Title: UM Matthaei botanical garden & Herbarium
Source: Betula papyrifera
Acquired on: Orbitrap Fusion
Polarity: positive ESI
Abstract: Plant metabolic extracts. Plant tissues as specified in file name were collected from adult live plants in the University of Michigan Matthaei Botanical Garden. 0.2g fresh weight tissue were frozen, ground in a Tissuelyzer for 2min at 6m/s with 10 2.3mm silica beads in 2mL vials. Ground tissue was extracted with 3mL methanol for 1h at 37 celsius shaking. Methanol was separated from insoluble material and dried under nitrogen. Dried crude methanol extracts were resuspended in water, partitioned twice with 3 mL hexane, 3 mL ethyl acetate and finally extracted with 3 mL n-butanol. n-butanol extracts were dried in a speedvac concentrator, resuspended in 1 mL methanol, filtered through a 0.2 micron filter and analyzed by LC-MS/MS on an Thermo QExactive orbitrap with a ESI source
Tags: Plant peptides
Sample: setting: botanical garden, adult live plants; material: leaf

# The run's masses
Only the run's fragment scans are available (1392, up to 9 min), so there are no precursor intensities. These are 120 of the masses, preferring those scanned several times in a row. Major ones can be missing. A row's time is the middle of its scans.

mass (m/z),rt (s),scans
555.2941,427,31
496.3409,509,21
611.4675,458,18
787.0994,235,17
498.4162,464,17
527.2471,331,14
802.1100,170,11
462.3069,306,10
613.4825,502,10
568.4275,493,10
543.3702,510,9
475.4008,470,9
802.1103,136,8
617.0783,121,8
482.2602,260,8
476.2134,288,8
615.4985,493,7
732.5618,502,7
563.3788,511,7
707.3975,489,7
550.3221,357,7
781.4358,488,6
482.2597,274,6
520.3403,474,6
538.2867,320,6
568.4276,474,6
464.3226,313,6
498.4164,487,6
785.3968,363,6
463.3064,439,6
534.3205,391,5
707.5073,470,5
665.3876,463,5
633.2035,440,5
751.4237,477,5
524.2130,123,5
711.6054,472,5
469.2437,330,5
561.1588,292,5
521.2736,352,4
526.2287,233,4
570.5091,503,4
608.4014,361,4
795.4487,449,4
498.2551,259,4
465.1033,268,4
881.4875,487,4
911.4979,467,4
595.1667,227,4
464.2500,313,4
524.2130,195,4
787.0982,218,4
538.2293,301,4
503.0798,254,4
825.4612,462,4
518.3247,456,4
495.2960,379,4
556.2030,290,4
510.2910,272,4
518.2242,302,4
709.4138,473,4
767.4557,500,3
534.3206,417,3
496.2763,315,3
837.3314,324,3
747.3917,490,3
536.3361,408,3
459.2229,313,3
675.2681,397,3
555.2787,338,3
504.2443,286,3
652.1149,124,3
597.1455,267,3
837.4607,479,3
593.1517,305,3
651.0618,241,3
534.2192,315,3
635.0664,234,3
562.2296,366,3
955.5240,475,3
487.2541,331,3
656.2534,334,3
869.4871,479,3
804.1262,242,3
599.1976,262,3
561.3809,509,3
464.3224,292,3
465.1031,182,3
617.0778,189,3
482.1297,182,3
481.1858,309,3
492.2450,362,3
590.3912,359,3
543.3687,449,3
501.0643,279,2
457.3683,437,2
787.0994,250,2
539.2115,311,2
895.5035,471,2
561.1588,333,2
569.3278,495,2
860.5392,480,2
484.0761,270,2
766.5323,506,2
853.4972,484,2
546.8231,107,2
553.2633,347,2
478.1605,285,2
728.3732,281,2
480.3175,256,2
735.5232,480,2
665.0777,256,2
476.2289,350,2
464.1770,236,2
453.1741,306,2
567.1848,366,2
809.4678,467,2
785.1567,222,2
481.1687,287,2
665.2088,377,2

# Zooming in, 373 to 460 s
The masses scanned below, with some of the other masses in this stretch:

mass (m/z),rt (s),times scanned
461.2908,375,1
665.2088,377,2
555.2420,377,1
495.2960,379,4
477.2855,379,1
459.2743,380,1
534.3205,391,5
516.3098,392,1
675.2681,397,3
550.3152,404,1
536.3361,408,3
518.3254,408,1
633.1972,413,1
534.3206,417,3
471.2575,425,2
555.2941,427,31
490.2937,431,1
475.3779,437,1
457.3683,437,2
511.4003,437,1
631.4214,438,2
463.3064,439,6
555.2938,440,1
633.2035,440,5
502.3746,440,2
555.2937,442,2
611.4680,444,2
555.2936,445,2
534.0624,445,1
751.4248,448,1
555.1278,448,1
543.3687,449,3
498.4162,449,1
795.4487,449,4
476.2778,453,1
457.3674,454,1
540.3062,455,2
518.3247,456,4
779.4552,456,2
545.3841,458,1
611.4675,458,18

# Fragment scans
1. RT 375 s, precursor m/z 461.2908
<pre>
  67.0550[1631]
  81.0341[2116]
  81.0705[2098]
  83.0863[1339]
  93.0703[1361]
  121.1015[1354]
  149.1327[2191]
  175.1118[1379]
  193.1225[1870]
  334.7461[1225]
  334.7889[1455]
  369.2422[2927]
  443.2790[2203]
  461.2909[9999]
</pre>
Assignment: Best ion formula, uncertain: C27H41O6+. Estimated probability 0.81.

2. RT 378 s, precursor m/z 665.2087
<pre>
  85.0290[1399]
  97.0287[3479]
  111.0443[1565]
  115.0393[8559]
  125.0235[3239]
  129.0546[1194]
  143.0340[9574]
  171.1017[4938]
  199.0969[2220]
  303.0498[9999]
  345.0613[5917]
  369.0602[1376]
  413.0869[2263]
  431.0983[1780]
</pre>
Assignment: Likely formula C31H36O16 ([M+H]+, ion C31H37O16+). Estimated probability 0.97. Likely class: Flavonoids.

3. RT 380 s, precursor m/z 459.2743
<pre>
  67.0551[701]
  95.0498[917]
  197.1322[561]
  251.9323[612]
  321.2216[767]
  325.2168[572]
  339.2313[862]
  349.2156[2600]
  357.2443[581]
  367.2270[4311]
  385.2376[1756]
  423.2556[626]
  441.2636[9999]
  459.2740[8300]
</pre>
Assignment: Peaks explained: 423.2556 C27H35O4+, 385.2376 C24H33O4+, 367.2270 C24H31O3+, 321.2216 C23H29O+, 95.0498 C6H7O+, 67.0551 C5H7+. Best ion formula, uncertain: C27H39O6+.

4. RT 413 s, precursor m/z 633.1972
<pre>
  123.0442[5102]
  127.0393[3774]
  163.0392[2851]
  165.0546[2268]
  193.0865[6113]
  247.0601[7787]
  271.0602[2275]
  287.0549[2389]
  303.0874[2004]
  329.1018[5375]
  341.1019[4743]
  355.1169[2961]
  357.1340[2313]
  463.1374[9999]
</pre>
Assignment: Likely formula C34H32O12 ([M+H]+, ion C34H33O12+). Estimated probability 0.96.

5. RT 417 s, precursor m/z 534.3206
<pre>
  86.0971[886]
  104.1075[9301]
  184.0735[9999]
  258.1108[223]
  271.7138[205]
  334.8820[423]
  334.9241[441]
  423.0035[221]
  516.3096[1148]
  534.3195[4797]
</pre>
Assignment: Probably PC 18:2, C26H48NO8P, as [M+H]+. Estimated probability 0.88.

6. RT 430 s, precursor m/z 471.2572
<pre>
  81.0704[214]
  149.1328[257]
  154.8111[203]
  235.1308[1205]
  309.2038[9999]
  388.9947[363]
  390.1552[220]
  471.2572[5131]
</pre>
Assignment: Best ion formula, uncertain: C22H40NaO9+. Estimated probability 0.53.

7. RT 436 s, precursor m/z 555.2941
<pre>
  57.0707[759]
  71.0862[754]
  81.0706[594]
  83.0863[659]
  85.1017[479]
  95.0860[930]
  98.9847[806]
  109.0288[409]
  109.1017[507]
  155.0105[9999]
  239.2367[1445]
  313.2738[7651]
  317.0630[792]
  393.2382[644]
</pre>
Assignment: Probably LPI 16:0, C25H49O12P, as [M+H-H2O]+. Estimated probability 0.72.

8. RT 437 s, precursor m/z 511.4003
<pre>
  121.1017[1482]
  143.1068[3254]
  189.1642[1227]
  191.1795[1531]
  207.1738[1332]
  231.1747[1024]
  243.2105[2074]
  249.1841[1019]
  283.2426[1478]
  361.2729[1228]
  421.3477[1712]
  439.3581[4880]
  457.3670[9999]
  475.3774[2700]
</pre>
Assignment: Best ion formula, uncertain: C30H55O6+.

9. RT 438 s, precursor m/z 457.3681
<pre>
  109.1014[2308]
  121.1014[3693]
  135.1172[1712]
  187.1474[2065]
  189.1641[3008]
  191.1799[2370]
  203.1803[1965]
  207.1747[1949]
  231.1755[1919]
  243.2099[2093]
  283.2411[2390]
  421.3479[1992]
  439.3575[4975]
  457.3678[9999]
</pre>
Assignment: Peaks explained: 439.3575 C30H47O2+, 121.1014 C9H13+. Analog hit: Panaxadiol | CC1(C)CCCC(C)(C2CCC3(C)C2C(O)CC2C4(C)CCC(O)C(C)(C)C4CCC23C)O1 | [M+H-H2O]+ | delta +13.9793 | +O -H2. That gives C30H49O3+. Treat the relationship as a lead only.

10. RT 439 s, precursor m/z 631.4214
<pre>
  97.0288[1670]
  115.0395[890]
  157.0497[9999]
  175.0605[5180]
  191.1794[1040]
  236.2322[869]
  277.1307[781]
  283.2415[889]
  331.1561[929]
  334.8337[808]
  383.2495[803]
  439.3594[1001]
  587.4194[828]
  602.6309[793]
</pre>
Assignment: The ion is C37H59O8+. Estimated probability 0.92. Likely class: Prenol lipids.

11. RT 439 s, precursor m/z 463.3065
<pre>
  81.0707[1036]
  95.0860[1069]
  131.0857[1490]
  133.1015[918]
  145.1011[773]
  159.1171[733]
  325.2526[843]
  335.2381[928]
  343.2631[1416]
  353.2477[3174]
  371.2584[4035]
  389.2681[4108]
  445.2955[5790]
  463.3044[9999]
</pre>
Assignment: Peaks explained: 445.2955 C27H41O5+, 371.2584 C24H35O3+, 353.2477 C24H33O2+. The ion is C27H43O6+. Estimated probability 0.93. Likely class: Steroids and steroid derivatives.

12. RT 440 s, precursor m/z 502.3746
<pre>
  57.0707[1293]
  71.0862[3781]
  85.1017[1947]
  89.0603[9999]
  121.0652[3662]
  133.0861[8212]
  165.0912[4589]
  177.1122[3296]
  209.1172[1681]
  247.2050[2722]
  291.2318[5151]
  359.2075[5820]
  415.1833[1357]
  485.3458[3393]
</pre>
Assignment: Likely formula C27H48O7 ([M+NH4]+, ion C27H52NO7+). Estimated probability 0.98. Likely class: Benzene and substituted derivatives.
Ranked candidates for C27H48O7 [M+NH4]+:
  0.21 CCCCCCC(C)(C)c1ccc(OCCOCCOCCOCCOCCOCCO)cc1
  0.14 CCCCCCCCCc1ccc(OCCOCCOCCOCCOCCOCCO)cc1
  0.65 not listed

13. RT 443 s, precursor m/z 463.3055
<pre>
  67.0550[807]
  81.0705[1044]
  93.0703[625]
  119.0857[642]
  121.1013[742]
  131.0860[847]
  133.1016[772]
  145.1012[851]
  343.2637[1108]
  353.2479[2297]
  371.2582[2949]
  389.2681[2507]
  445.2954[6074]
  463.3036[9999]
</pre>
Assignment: Precursor loses H2O to 445.2954. Low-mass fragments fit 145.1012 C11H13+, 133.1016 C10H13+, 131.0860 C10H11+, 121.1013 C9H13+, 81.0705 C6H9+.

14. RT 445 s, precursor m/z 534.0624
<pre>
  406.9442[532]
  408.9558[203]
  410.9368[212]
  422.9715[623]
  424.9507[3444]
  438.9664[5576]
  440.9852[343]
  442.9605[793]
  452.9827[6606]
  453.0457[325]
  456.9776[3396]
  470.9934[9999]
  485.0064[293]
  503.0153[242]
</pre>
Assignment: Likely inorganic or metal-containing ion. Estimated probability 0.80.

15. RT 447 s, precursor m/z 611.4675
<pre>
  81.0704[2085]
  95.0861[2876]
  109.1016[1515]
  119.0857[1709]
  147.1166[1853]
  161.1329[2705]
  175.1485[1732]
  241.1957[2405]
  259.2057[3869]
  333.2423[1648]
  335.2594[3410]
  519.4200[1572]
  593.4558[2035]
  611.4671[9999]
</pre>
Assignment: Assigned product ions: 335.2594 C21H35O3+, 259.2057 C18H27O+. The ion is C39H63O5+. Estimated probability 0.99.

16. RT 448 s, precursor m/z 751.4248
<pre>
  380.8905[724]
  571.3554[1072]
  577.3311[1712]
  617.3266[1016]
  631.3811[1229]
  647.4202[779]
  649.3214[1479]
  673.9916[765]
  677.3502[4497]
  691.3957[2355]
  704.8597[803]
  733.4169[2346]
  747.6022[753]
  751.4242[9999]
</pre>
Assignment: Best ion formula, uncertain: C38H64NaO13+. Another ion of the same compound would help confirm this.

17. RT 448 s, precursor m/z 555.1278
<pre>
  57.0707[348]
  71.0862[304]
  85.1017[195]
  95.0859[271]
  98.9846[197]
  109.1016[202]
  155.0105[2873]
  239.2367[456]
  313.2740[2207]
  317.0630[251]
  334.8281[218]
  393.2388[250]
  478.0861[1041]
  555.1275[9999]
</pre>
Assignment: Low-mass fragments fit 109.1016 C8H13+, 95.0859 C7H11+, 85.1017 C6H13+, 71.0862 C5H11+.

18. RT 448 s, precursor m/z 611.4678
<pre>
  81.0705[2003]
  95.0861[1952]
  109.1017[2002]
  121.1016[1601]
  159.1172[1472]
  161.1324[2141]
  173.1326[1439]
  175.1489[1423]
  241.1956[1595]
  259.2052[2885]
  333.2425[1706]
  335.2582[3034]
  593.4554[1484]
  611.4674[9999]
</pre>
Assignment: Assigned product ions: 335.2582 C21H35O3+, 161.1324 C12H17+. The ion is C39H63O5+. Estimated probability 0.99.

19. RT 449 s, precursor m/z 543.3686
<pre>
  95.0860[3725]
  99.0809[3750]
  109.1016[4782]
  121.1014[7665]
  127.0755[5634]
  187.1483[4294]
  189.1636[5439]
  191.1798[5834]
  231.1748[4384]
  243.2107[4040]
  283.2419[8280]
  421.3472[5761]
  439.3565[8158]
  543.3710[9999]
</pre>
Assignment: The ion is C33H51O6+. This scan alone may not settle the call. Estimated probability 0.95.

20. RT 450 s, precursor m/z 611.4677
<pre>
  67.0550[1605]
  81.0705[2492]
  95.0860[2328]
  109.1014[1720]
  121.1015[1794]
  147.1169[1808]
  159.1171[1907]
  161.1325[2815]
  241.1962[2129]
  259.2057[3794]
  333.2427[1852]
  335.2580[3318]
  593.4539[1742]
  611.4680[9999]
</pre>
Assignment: The ion is C39H63O5+. Estimated probability 0.99.

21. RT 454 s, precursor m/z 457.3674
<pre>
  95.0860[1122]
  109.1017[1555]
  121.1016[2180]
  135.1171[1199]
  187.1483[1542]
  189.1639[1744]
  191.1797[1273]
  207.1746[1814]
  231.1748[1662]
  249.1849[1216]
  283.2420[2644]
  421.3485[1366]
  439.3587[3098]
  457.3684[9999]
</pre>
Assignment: Assigned product ions: 439.3587 C30H47O2+, 283.2420 C21H31+, 207.1746 C14H23O+, 121.1016 C9H13+. The ion is C30H49O3+. Estimated probability 0.99.

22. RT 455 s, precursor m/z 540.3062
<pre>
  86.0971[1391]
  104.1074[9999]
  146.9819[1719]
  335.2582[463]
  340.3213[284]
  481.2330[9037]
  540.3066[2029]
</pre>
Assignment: Fragment formulas: 481.2330 C23H39NaO7P+, 335.2582 C21H35O3+, 146.9819 C2H5NaO4P+, 104.1074 C5H14NO+, 86.0971 C5H12N+. Likely formula C26H48NO7P ([M+Na]+, ion C26H48NNaO7P+). Estimated probability 0.99. Likely class: Glycerophospholipids.

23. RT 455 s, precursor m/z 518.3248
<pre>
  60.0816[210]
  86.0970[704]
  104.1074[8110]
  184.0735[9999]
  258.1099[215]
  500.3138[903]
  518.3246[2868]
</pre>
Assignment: Elutes with scan 22, and together they fit one molecule, C26H48NO7P, as [M+Na]+ there and [M+H]+ here. Fragments are those of a lysophosphatidylcholine. Mass fits LPC 18:3, C26H48NO7P, as [M+H]+. The chain is known only by its carbons and double bonds.

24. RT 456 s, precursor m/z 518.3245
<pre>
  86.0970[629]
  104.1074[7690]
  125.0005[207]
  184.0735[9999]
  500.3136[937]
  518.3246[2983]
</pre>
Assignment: Elutes with scan 22, and the two masses fit one molecule, C26H48NO7P, as [M+Na]+ there and [M+H]+ here. [M+H]+ of LPC 18:3, C26H48NO7P (rule-based lipid annotation). The chain is known only by its carbons and double bonds.

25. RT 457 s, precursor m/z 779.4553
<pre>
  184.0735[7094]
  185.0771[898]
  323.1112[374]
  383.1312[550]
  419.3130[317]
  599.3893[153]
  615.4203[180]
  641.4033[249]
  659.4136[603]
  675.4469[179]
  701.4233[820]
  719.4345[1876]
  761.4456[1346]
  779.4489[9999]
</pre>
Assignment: Precursor loses H2O to 761.4456, C2H4O2 to 719.4345.

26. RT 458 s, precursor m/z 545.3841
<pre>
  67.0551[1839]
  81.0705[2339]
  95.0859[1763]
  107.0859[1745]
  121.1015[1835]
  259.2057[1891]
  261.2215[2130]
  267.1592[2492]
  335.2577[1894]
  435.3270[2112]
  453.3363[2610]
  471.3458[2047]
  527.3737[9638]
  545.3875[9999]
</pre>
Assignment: Peaks explained: 527.3737 C33H51O5+, 435.3270 C30H43O2+, 267.1592 C15H23O4+, 261.2215 C18H29O+, 259.2057 C18H27O+, 81.0705 C6H9+. Best ion formula, uncertain: C33H53O6+. Estimated probability 0.79.

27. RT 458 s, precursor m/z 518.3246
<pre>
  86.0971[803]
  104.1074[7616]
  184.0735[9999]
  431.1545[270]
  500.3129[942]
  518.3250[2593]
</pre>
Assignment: Appears at about the same time as scan 22, and the two masses fit one molecule, C26H48NO7P, as [M+Na]+ there and [M+H]+ here. LPC 18:3, C26H48NO7P, [M+H]+; lysophosphatidylcholine by its class-specific fragments. The chain is known only by its carbons and double bonds.

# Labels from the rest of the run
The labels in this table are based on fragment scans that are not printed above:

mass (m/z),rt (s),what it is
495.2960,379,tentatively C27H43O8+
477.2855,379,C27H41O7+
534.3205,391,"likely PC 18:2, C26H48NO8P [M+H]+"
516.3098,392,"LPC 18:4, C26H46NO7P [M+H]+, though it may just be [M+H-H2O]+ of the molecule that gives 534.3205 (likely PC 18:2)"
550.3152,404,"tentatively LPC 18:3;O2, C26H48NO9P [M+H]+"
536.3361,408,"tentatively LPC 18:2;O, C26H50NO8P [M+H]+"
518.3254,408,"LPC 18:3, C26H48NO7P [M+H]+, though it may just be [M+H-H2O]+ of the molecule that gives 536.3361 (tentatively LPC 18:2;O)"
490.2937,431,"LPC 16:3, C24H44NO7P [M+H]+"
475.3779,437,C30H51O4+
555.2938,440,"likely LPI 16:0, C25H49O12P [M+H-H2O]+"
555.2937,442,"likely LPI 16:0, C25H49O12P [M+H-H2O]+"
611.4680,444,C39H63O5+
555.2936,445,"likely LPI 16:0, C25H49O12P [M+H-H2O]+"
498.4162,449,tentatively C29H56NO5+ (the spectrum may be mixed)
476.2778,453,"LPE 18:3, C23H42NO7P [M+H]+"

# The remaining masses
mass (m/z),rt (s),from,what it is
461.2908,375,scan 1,tentatively C27H41O6+
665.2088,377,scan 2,probably C31H36O16 [M+H]+
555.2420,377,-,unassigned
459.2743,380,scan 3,tentatively C27H39O6+
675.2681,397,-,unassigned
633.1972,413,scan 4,probably C34H32O12 [M+H]+
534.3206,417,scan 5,"likely PC 18:2, C26H48NO8P [M+H]+"
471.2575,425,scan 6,tentatively C22H40NaO9+
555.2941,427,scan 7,"likely LPI 16:0, C25H49O12P [M+H-H2O]+"
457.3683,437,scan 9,C30H49O3+
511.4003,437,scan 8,tentatively C30H55O6+
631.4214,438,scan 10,C37H59O8+
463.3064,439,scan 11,C27H43O6+
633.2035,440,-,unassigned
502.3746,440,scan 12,probably C27H48O7 [M+NH4]+
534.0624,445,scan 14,probably an inorganic or metal-containing ion
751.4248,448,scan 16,tentatively C38H64NaO13+
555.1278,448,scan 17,unassigned
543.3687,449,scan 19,probably C33H51O6+
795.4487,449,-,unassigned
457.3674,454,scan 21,C30H49O3+
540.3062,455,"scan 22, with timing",probably [M+Na]+ of the molecule that gives 518.3247 (LPC 18:3)
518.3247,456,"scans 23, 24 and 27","LPC 18:3, C26H48NO7P [M+H]+"
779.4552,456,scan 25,unassigned
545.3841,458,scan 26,tentatively C33H53O6+
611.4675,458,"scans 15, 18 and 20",C39H63O5+

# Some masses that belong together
- At 456 s, 2 masses probably come from one molecule, LPC 18:3 (C26H48NO7P): 518.3247 [M+H]+ and 540.3062 [M+Na]+.